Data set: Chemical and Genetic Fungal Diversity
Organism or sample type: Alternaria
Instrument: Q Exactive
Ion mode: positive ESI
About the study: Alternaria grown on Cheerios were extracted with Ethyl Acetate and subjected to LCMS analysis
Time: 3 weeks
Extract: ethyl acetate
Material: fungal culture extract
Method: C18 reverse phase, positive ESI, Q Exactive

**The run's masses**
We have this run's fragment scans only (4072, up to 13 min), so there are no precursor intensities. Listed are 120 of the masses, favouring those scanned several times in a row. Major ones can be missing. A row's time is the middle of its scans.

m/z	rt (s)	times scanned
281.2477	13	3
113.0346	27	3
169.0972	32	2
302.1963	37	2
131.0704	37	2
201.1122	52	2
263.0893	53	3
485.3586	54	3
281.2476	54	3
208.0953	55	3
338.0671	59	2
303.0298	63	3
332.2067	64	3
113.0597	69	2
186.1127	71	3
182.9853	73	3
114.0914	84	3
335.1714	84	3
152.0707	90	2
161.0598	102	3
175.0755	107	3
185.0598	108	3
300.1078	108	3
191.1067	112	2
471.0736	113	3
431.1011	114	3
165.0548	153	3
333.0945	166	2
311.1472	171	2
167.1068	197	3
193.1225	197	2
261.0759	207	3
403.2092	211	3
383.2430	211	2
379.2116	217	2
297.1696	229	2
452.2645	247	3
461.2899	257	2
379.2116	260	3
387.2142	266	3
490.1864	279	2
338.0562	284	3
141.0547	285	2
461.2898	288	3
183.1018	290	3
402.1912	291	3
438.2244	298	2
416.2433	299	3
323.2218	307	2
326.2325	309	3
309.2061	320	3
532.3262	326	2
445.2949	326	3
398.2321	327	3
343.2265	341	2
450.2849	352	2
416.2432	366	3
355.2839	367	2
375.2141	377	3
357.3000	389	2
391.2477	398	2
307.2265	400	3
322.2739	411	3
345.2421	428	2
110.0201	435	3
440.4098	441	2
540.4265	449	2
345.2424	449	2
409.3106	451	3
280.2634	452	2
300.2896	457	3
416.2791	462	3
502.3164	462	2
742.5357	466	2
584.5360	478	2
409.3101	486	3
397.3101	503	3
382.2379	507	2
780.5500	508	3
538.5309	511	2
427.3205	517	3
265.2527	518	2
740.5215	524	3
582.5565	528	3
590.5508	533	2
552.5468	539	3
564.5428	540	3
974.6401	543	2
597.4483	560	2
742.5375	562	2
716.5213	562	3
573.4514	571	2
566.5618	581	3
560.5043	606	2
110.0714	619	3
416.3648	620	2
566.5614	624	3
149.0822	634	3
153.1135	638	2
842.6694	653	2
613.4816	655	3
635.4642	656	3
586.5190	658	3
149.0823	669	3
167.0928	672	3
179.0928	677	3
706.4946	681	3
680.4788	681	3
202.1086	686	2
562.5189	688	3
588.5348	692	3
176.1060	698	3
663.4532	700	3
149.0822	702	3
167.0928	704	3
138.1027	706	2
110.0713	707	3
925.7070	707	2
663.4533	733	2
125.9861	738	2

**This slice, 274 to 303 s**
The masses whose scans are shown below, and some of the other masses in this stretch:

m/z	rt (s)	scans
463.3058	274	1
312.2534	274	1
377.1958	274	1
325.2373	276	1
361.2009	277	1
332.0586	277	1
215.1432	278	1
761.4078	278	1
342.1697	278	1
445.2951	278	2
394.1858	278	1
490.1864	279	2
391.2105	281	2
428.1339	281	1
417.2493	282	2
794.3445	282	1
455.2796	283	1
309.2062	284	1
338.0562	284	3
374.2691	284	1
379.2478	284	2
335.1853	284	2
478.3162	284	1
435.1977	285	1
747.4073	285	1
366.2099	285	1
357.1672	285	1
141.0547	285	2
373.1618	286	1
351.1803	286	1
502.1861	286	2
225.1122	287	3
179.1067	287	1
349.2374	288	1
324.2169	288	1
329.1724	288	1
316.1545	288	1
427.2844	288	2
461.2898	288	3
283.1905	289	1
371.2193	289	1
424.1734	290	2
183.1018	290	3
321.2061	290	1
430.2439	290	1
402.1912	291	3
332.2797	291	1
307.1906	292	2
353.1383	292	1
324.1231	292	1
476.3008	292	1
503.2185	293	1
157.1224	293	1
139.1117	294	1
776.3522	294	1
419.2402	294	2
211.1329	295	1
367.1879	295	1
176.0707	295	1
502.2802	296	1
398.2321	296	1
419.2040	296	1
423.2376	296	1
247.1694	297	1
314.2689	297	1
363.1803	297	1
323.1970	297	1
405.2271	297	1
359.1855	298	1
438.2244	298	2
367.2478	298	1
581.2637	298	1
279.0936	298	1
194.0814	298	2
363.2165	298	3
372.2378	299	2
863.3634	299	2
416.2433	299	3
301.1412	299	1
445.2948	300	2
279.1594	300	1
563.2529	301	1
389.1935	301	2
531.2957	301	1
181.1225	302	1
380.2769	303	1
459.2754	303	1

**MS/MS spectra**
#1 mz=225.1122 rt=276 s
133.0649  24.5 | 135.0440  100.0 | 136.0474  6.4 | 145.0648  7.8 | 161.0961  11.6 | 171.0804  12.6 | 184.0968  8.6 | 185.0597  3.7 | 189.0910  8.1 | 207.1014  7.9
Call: Likely formula C12H16O4 ([M+H]+, ion C12H17O4+).
Fragment ions:
  133.0649 = C9H9O+
  135.0440 = C8H7O2+
  145.0648 = C10H9O+
  161.0961 = C11H13O+
  171.0804 = C12H11O+
  189.0910 = C12H13O2+
  207.1014 = C12H15O3+
Structure candidates for C12H16O4 [M+H]+, most likely first:
  1-(1,3-Dihydro-4-hydroxy-1-isobenzofuran, CC(O)C(O)CC1OCc2c(O)cccc21 (0.31)
  Vaccinol L, CC(O)C(O)CCc1cccc(O)c1C=O (0.12)
  Xylarinol B, CC(O)C1CC(O)c2cccc(O)c2CO1 (0.06)
  something else (0.51)

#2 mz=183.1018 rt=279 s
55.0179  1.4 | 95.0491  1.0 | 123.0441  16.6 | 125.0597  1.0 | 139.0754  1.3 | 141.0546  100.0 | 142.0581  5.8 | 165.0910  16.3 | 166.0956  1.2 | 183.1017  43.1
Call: Likely formula C10H14O3 ([M+H]+, ion C10H15O3+).
Fragment ions:
  123.0441 = C7H7O2+
  141.0546 = C7H9O3+
  165.0910 = C10H13O2+
  183.1017 = C10H15O3+ precursor
Structure candidates for C10H14O3 [M+H]+, most likely first:
  CC1CCC2=C(CC(O)CC2=O)O1 (in silico) (0.06)
  CC1CCC2=C(O1)C(O)CCC2=O (in silico) (0.06)
  CC(C)C1CC2=C(OCCO2)C1=O (0.03)
  Phomopone A, CC1CCC2=C(CCC(O)C2=O)O1 (0.03)
  CC1CC(O)C2=C(CCCC2=O)O1 (in silico) (0.03)
  something else (0.79)

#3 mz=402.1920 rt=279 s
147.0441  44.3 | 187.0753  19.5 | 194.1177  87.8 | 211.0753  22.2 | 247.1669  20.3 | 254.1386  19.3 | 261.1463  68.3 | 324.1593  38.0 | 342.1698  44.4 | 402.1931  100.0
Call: Likely formula C22H27NO6 ([M+H]+, ion C22H28NO6+).
Fragment ions:
  147.0441 = C9H7O2+
  187.0753 = C12H11O2+
  194.1177 = C11H16NO2+
  211.0753 = C14H11O2+
  254.1386 = C13H20NO4+
  324.1593 = C20H22NO3+
  342.1698 = C20H24NO4+
  402.1931 = C22H28NO6+ precursor

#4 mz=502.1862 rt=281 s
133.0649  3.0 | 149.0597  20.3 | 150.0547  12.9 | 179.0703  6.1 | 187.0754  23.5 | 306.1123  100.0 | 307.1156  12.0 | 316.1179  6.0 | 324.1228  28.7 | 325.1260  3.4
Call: Best ion formula, uncertain: C29H28NO7+.
Fragment ions:
  149.0597 = C9H9O2+
  150.0547 = C8H8NO2+
  179.0703 = C10H11O3+
  187.0754 = C12H11O2+
  306.1123 = C19H16NO3+
  316.1179 = C17H18NO5+
  324.1228 = C19H18NO4+

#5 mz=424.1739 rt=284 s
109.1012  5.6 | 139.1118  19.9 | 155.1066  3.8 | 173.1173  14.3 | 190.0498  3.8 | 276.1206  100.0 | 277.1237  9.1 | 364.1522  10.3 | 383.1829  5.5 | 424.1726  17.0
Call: Appears at about the same time as scan 3, and the two masses fit one molecule, C22H27NO6, as [M+H]+ there and [M+Na]+ here. From this scan alone: Best ion formula, uncertain: C24H26NO6+. This scan alone may not settle the call.

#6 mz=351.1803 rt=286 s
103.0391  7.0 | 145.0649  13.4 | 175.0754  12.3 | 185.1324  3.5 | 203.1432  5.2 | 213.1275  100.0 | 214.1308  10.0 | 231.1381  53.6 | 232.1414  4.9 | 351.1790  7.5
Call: Likely formula C19H26O6 ([M+H]+, ion C19H27O6+).
Fragment ions:
  103.0391 = C4H7O3+
  145.0649 = C10H9O+
  175.0754 = C11H11O2+
  203.1432 = C14H19O+
  213.1275 = C15H17O+
  231.1381 = C15H19O2+
  351.1790 = C19H27O6+ precursor

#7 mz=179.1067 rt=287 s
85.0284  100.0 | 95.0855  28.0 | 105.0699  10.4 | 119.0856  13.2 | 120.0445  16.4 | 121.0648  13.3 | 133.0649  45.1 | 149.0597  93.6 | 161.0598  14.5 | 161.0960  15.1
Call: The ion is C11H15O2+.
Fragment ions:
  85.0284 = C4H5O2+
  95.0855 = C7H11+
  105.0699 = C8H9+
  119.0856 = C9H11+
  121.0648 = C8H9O+
  133.0649 = C9H9O+
  149.0597 = C9H9O2+
  161.0960 = C11H13O+

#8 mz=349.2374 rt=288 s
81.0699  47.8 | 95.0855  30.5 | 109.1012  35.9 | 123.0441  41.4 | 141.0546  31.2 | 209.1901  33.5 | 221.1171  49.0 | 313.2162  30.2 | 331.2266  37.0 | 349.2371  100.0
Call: Likely formula C21H32O4 ([M+H]+, ion C21H33O4+). Class: Prenol lipids.
Fragment ions:
  81.0699 = C6H9+
  95.0855 = C7H11+
  109.1012 = C8H13+
  123.0441 = C7H7O2+
  141.0546 = C7H9O3+
  209.1901 = C14H25O+
  221.1171 = C13H17O3+
  313.2162 = C21H29O2+
  331.2266 = C21H31O3+
  349.2371 = C21H33O4+ precursor

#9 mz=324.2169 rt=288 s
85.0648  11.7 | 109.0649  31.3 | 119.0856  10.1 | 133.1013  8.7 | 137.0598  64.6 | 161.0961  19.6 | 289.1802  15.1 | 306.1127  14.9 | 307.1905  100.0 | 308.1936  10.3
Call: Likely formula C18H26O4 ([M+NH4]+, ion C18H30NO4+).
Fragment ions:
  85.0648 = C5H9O+
  109.0649 = C7H9O+
  119.0856 = C9H11+
  133.1013 = C10H13+
  137.0598 = C8H9O2+
  161.0961 = C11H13O+
  289.1802 = C18H25O3+
  307.1905 = C18H27O4+

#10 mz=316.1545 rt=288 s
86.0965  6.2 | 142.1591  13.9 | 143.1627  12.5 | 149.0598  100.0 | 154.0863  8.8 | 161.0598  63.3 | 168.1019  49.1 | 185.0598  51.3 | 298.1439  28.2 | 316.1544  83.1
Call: Likely formula C18H21NO4 ([M+H]+, ion C18H22NO4+).
Fragment ions:
  86.0965 = C5H12N+
  149.0598 = C9H9O2+
  154.0863 = C8H12NO2+
  161.0598 = C10H9O2+
  168.1019 = C9H14NO2+
  185.0598 = C12H9O2+
  298.1439 = C18H20NO3+
  316.1544 = C18H22NO4+ precursor

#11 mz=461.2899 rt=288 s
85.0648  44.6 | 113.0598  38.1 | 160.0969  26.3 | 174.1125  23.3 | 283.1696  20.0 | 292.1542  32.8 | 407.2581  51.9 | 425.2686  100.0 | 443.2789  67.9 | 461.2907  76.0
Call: Likely formula C27H40O6 ([M+H]+, ion C27H41O6+).
Fragment ions:
  85.0648 = C5H9O+
  113.0598 = C6H9O2+
  283.1696 = C19H23O2+
  407.2581 = C27H35O3+
  425.2686 = C27H37O4+
  443.2789 = C27H39O5+
  461.2907 = C27H41O6+ precursor

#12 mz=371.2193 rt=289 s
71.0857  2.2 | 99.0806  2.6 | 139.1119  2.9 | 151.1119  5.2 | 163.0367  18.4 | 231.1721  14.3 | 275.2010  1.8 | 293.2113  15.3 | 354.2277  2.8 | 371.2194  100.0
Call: Likely formula C21H32O4 ([M+Na]+, ion C21H32NaO4+).
Fragment ions:
  71.0857 = C5H11+
  99.0806 = C6H11O+
  139.1119 = C9H15O+
  151.1119 = C10H15O+
  163.0367 = C7H8NaO3+
  231.1721 = C14H24NaO+
  275.2010 = C18H27O2+
  293.2113 = C18H29O3+
  371.2194 = C21H32NaO4+ precursor

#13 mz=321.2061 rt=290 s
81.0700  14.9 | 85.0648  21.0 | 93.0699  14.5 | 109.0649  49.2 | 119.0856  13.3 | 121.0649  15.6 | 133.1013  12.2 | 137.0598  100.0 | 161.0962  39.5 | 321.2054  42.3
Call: The ion is C19H29O4+.
Fragment ions:
  81.0700 = C6H9+
  85.0648 = C5H9O+
  93.0699 = C7H9+
  109.0649 = C7H9O+
  119.0856 = C9H11+
  121.0649 = C8H9O+
  133.1013 = C10H13+
  137.0598 = C8H9O2+
  161.0962 = C11H13O+
  321.2054 = C19H29O4+ precursor

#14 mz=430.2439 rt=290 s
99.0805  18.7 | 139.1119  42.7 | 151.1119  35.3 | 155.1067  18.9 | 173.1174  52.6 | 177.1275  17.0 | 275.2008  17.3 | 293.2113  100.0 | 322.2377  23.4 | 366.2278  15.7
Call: Best ion formula, uncertain: C21H36NO8+. Another ion of the same compound would help confirm this.
Fragment ions:
  99.0805 = C6H11O+
  139.1119 = C9H15O+
  151.1119 = C10H15O+
  155.1067 = C9H15O2+
  173.1174 = C9H17O3+
  177.1275 = C12H17O+
  275.2008 = C18H27O2+
  293.2113 = C18H29O3+
  322.2377 = C19H32NO3+
  366.2278 = C20H32NO5+

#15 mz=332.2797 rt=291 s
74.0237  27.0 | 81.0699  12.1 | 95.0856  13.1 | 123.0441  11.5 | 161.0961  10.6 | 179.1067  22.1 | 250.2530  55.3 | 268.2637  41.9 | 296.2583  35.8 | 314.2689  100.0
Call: Likely formula C18H37NO4 ([M+H]+, ion C18H38NO4+). Class: Fatty Acyls.
Fragment ions:
  74.0237 = C2H4NO2+
  81.0699 = C6H9+
  95.0856 = C7H11+
  123.0441 = C7H7O2+
  161.0961 = C11H13O+
  179.1067 = C11H15O2+
  250.2530 = C17H32N+
  268.2637 = C17H34NO+
  296.2583 = C18H34NO2+
  314.2689 = C18H36NO3+
Structure candidates for C18H37NO4 [M+H]+, most likely first:
  Simplifungin, CCCCCCC(O)CCCCCCCCC(O)C(N)C(=O)O (0.10)
  CCCCCCCCCCCCCC(O)CC(O)C(N)C(=O)O (in silico) (0.03)
  something else (0.87)

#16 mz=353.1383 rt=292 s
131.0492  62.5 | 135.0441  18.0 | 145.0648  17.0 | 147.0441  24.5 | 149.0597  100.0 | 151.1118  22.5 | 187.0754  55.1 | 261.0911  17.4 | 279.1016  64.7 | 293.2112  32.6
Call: The ion is C21H21O5+.
Fragment ions:
  131.0492 = C9H7O+
  135.0441 = C8H7O2+
  145.0648 = C10H9O+
  147.0441 = C9H7O2+
  149.0597 = C9H9O2+
  151.1118 = C10H15O+
  187.0754 = C12H11O2+
  261.0911 = C18H13O2+
  279.1016 = C18H15O3+

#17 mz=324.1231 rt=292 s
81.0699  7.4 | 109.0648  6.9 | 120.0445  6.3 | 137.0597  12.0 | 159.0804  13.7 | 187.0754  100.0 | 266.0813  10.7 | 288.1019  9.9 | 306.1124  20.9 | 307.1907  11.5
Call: The ion is C19H18NO4+.
Fragment ions:
  81.0699 = C6H9+
  109.0648 = C7H9O+
  120.0445 = C7H6NO+
  137.0597 = C8H9O2+
  159.0804 = C11H11O+
  187.0754 = C12H11O2+
  266.0813 = C16H12NO3+
  288.1019 = C19H14NO2+
  306.1124 = C19H16NO3+

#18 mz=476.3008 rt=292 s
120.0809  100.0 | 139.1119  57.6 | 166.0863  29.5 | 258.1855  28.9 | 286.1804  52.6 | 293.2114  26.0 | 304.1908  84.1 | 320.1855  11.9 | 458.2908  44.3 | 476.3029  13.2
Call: The ion is C27H42NO6+.
Fragment ions:
  120.0809 = C8H10N+
  139.1119 = C9H15O+
  166.0863 = C9H12NO2+
  258.1855 = C17H24NO+
  286.1804 = C18H24NO2+
  293.2114 = C18H29O3+
  304.1908 = C18H26NO3+
  320.1855 = C18H26NO4+
  458.2908 = C27H40NO5+
  476.3029 = C27H42NO6+ precursor

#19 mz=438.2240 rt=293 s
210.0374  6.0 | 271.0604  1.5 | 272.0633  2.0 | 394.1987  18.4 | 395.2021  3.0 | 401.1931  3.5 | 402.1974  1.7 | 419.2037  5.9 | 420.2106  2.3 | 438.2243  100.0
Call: Likely formula C24H33NO5 ([M+Na]+, ion C24H33NNaO5+).
Fragment ions:
  210.0374 = C7H9NNaO5+
  271.0604 = C15H11O5+
  394.1987 = C22H29NNaO4+
  438.2243 = C24H33NNaO5+ precursor

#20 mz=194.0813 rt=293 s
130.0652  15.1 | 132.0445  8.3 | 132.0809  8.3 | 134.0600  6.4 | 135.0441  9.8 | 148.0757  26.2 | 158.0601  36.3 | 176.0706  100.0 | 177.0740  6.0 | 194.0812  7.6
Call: Likely formula C10H11NO3 ([M+H]+, ion C10H12NO3+).
Fragment ions:
  130.0652 = C9H8N+
  132.0445 = C8H6NO+
  132.0809 = C9H10N+
  134.0600 = C8H8NO+
  135.0441 = C8H7O2+
  148.0757 = C9H10NO+
  158.0601 = C10H8NO+
  176.0706 = C10H10NO2+
  194.0812 = C10H12NO3+ precursor

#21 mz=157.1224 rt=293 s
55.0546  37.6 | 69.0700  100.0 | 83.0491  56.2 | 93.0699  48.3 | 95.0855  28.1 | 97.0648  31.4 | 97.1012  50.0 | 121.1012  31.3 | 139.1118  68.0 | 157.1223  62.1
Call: The ion is C9H17O2+.
Fragment ions:
  55.0546 = C4H7+
  69.0700 = C5H9+
  83.0491 = C5H7O+
  93.0699 = C7H9+
  95.0855 = C7H11+
  97.0648 = C6H9O+
  97.1012 = C7H13+
  139.1118 = C9H15O+
  157.1223 = C9H17O2+ precursor

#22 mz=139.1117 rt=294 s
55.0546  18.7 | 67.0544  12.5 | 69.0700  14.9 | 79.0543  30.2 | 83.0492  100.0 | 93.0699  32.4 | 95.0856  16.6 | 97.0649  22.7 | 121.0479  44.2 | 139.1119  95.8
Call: The ion is C9H15O+.
Fragment ions:
  55.0546 = C4H7+
  67.0544 = C5H7+
  69.0700 = C5H9+
  79.0543 = C6H7+
  83.0492 = C5H7O+
  93.0699 = C7H9+
  95.0856 = C7H11+
  97.0649 = C6H9O+
  139.1119 = C9H15O+ precursor

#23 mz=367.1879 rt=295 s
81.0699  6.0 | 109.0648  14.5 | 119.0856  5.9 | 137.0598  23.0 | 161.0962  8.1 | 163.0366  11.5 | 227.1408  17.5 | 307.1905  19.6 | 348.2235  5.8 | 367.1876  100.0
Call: Likely formula C21H28O4 ([M+Na]+, ion C21H28NaO4+).
Fragment ions:
  81.0699 = C6H9+
  109.0648 = C7H9O+
  119.0856 = C9H11+
  137.0598 = C8H9O2+
  161.0962 = C11H13O+
  163.0366 = C7H8NaO3+
  227.1408 = C14H20NaO+
  307.1905 = C18H27O4+
  367.1876 = C21H28NaO4+ precursor

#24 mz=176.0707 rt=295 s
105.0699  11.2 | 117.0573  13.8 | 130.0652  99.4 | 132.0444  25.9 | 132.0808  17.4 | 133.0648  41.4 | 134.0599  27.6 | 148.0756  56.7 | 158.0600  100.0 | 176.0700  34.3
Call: Appears at about the same time as scan 20, and the two masses fit one molecule, C10H11NO3, as [M+H]+ there and [M+H-H2O]+ here. That would make the ion C10H10NO2+.
Fragment ions:
  105.0699 = C8H9+
  117.0573 = C8H7N+•
  130.0652 = C9H8N+
  132.0444 = C8H6NO+
  132.0808 = C9H10N+
  133.0648 = C9H9O+
  134.0599 = C8H8NO+
  148.0756 = C9H10NO+
  158.0600 = C10H8NO+
  176.0700 = C10H10NO2+ precursor

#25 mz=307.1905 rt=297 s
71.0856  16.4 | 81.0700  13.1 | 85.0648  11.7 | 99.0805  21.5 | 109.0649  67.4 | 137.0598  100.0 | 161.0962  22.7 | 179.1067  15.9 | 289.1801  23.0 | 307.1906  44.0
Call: Comes out with scan 9, and the two masses fit one molecule, C18H26O4, as [M+NH4]+ there and [M+H]+ here. So this ion is probably C18H27O4+.
Fragment ions:
  71.0856 = C5H11+
  81.0700 = C6H9+
  85.0648 = C5H9O+
  99.0805 = C6H11O+
  109.0649 = C7H9O+
  137.0598 = C8H9O2+
  161.0962 = C11H13O+
  179.1067 = C11H15O2+
  289.1801 = C18H25O3+
  307.1906 = C18H27O4+ precursor

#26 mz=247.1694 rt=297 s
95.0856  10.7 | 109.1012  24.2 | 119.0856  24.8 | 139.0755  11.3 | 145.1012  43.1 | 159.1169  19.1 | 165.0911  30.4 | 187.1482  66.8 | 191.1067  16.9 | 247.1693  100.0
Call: The ion is C16H23O2+.
Fragment ions:
  95.0856 = C7H11+
  109.1012 = C8H13+
  119.0856 = C9H11+
  139.0755 = C8H11O2+
  145.1012 = C11H13+
  159.1169 = C12H15+
  165.0911 = C10H13O2+
  187.1482 = C14H19+
  191.1067 = C12H15O2+
  247.1693 = C16H23O2+ precursor

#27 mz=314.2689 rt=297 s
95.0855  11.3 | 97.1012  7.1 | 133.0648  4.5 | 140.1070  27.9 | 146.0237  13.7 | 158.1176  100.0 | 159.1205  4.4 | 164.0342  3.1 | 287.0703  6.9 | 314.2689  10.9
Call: Likely formula C18H35NO3 ([M+H]+, ion C18H36NO3+).
Fragment ions:
  95.0855 = C7H11+
  97.1012 = C7H13+
  133.0648 = C9H9O+
  140.1070 = C8H14NO+
  158.1176 = C8H16NO2+
  314.2689 = C18H36NO3+ precursor

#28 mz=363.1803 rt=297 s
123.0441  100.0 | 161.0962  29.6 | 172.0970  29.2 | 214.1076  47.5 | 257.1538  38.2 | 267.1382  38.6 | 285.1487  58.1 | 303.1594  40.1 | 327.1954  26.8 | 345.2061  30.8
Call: Likely formula C20H26O6 ([M+H]+, ion C20H27O6+).
Fragment ions:
  123.0441 = C7H7O2+
  161.0962 = C11H13O+
  257.1538 = C17H21O2+
  267.1382 = C18H19O2+
  285.1487 = C18H21O3+
  303.1594 = C18H23O4+

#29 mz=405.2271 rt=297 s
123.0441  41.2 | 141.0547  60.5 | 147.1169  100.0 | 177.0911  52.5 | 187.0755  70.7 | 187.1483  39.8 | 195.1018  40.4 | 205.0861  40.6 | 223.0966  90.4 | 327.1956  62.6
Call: The ion is C23H33O6+.
Fragment ions:
  123.0441 = C7H7O2+
  141.0547 = C7H9O3+
  147.1169 = C11H15+
  177.0911 = C11H13O2+
  187.0755 = C12H11O2+
  187.1483 = C14H19+
  195.1018 = C11H15O3+
  205.0861 = C12H13O3+
  223.0966 = C12H15O4+
  327.1956 = C21H27O3+

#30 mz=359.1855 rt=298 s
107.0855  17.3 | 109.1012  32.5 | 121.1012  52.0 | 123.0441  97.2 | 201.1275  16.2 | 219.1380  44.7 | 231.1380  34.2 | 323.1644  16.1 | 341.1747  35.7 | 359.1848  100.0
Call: The ion is C21H27O5+.
Fragment ions:
  107.0855 = C8H11+
  109.1012 = C8H13+
  123.0441 = C7H7O2+
  201.1275 = C14H17O+
  219.1380 = C14H19O2+
  231.1380 = C15H19O2+
  323.1644 = C21H23O3+
  341.1747 = C21H25O4+
  359.1848 = C21H27O5+ precursor

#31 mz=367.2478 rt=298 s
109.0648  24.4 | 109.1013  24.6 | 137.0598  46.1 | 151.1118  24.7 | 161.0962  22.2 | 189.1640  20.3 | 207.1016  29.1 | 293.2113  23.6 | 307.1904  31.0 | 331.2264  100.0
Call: The ion is C21H35O5+.
Fragment ions:
  109.0648 = C7H9O+
  109.1013 = C8H13+
  137.0598 = C8H9O2+
  151.1118 = C10H15O+
  161.0962 = C11H13O+
  189.1640 = C14H21+
  207.1016 = C12H15O3+
  293.2113 = C18H29O3+
  307.1904 = C18H27O4+
  331.2264 = C21H31O3+

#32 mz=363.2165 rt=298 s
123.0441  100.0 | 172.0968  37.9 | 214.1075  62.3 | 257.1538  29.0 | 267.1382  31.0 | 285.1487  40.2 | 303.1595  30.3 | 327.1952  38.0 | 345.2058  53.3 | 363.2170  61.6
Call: Likely formula C21H30O5 ([M+H]+, ion C21H31O5+).
Fragment ions:
  123.0441 = C7H7O2+
  257.1538 = C17H21O2+
  267.1382 = C18H19O2+
  285.1487 = C18H21O3+
  303.1595 = C18H23O4+
  327.1952 = C21H27O3+
  345.2058 = C21H29O4+
  363.2170 = C21H31O5+ precursor

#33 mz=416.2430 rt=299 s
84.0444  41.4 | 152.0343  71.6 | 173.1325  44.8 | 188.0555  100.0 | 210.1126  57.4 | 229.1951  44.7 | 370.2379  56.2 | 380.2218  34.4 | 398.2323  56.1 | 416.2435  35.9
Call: Comes out with scan 19, and the two masses fit one molecule, C24H33NO5, as [M+Na]+ there and [M+H]+ here. That would make the ion C24H34NO5+.
Fragment ions:
  84.0444 = C4H6NO+
  152.0343 = C7H6NO3+
  173.1325 = C13H17+
  188.0555 = C7H10NO5+
  210.1126 = C11H16NO3+
  229.1951 = C17H25+
  370.2379 = C23H32NO3+
  380.2218 = C24H30NO3+
  398.2323 = C24H32NO4+
  416.2435 = C24H34NO5+ precursor

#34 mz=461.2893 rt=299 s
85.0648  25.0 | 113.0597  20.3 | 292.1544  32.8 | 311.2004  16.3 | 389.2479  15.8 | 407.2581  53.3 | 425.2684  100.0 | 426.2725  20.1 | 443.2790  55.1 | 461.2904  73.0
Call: The ion is C27H41O6+.
Fragment ions:
  85.0648 = C5H9O+
  113.0597 = C6H9O2+
  311.2004 = C21H27O2+
  389.2479 = C27H33O2+
  407.2581 = C27H35O3+
  425.2684 = C27H37O4+
  443.2790 = C27H39O5+
  461.2904 = C27H41O6+ precursor

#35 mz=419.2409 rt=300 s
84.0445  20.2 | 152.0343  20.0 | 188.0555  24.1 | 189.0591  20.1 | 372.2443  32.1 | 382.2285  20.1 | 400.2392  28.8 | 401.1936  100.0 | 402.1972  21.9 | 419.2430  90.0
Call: The ion is C22H36NaO6+. This scan alone may not settle the call. Much of the strong signal is not assigned to this ion.

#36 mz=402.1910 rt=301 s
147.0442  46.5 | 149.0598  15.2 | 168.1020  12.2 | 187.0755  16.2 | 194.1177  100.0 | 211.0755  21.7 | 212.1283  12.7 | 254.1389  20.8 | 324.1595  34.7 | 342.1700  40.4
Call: The ion is C22H28NO6+.
Fragment ions:
  147.0442 = C9H7O2+
  149.0598 = C9H9O2+
  168.1020 = C9H14NO2+
  187.0755 = C12H11O2+
  194.1177 = C11H16NO2+
  211.0755 = C14H11O2+
  212.1283 = C11H18NO3+
  254.1389 = C13H20NO4+
  324.1595 = C20H22NO3+
  342.1700 = C20H24NO4+

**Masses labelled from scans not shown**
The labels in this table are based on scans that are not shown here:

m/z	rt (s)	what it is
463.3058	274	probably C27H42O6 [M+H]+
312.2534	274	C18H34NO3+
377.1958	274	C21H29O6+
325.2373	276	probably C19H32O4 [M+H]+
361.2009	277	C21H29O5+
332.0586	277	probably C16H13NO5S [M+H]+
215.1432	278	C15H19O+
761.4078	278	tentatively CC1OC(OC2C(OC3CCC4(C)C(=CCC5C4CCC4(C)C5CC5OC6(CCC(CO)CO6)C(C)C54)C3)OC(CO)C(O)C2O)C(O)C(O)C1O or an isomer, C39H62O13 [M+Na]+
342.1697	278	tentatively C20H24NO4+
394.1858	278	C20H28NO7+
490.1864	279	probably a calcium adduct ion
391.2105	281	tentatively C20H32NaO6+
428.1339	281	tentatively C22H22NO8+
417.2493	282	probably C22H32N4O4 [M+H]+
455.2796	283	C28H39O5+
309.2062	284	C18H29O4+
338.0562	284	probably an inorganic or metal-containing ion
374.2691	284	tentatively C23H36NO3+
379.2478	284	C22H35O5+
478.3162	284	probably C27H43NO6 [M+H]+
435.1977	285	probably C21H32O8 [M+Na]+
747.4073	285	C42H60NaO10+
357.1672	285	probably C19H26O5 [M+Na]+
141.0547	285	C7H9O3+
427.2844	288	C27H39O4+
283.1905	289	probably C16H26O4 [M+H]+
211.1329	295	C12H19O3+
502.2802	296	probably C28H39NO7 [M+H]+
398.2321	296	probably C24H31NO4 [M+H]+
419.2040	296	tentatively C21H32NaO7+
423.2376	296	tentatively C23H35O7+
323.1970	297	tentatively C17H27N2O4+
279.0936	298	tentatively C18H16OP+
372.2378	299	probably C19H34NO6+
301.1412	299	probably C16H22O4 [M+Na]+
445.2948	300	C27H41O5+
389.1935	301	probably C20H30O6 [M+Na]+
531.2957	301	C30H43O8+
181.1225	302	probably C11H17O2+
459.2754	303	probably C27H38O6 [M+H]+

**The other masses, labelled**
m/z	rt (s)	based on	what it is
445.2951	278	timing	probably [M+H-H2O]+ of the molecule that gives 463.3058 (C27H42O6)
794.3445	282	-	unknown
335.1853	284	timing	probably [M+H]+ of the molecule that gives 357.1672 (C19H26O5)
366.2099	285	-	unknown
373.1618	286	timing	probably [M+Na]+ of the molecule that gives 351.1803 (C19H26O6)
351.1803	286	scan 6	probably C19H26O6 [M+H]+
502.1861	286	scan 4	tentatively C29H28NO7+
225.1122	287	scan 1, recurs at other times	probably C12H16O4 [M+H]+ (perhaps background, or a peak's tail)
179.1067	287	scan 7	C11H15O2+
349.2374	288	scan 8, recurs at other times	probably C21H32O4 [M+H]+ (perhaps background, or a peak's tail)
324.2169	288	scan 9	probably C18H26O4 [M+NH4]+
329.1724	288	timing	probably [M+Na]+ of the molecule that gives 324.2169 (C18H26O4)
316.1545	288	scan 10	probably C18H21NO4 [M+H]+
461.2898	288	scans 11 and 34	probably C27H40O6 [M+H]+
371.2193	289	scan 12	probably C21H32O4 [M+Na]+
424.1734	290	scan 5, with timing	tentatively C24H26NO6+, though it may just be [M+Na]+ of the molecule that gives 402.1912 (C22H27NO6)
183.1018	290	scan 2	probably C10H14O3 [M+H]+
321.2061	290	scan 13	C19H29O4+
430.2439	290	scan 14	tentatively C21H36NO8+
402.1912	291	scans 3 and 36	probably C22H27NO6 [M+H]+
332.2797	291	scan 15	probably C18H37NO4 [M+H]+
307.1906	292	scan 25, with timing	probably [M+H]+ of the molecule that gives 324.2169 (C18H26O4)
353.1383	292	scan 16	C21H21O5+
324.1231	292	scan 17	C19H18NO4+
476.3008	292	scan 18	C27H42NO6+
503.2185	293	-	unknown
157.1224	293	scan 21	C9H17O2+
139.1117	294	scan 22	C9H15O+
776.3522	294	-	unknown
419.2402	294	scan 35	probably C22H36NaO6+ (the spectrum may be mixed)
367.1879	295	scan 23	probably C21H28O4 [M+Na]+
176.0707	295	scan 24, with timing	probably [M+H-H2O]+ of the molecule that gives 194.0814 (C10H11NO3)
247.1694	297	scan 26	C16H23O2+
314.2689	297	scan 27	probably C18H35NO3 [M+H]+
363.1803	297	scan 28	probably C20H26O6 [M+H]+
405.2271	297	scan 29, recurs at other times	C23H33O6+ (perhaps background, or a peak's tail)
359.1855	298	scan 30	C21H27O5+
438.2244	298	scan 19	probably C24H33NO5 [M+Na]+
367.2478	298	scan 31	C21H35O5+
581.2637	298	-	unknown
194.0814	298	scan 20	probably C10H11NO3 [M+H]+
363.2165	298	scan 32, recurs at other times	probably C21H30O5 [M+H]+ (perhaps background, or a peak's tail)
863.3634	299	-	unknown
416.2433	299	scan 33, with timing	probably [M+H]+ of the molecule that gives 438.2244 (C24H33NO5)
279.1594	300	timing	probably [M+H]+ of the molecule that gives 301.1412 (C16H22O4)
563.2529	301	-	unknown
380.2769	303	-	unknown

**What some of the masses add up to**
- At 274 s, 2 masses probably come from one molecule, C27H42O6: 463.3058 [M+H]+ and 445.2951 [M+H-H2O]+.
- At 285 s, 2 masses probably come from one molecule, C19H26O5: 357.1672 [M+Na]+ and 335.1853 [M+H]+.
- At 286 s, 2 masses probably come from one molecule, C19H26O6: 351.1803 [M+H]+ and 373.1618 [M+Na]+.
- At 288 s, 3 masses probably come from one molecule, C18H26O4: 324.2169 [M+NH4]+, 307.1906 [M+H]+ and 329.1724 [M+Na]+.
- At 298 s, 2 masses probably come from one molecule, C24H33NO5: 438.2244 [M+Na]+ and 416.2433 [M+H]+.
- At 298 s, 2 masses probably come from one molecule, C10H11NO3: 194.0814 [M+H]+ and 176.0707 [M+H-H2O]+.
- At 299 s, 2 masses probably come from one molecule, C16H22O4: 301.1412 [M+Na]+ and 279.1594 [M+H]+.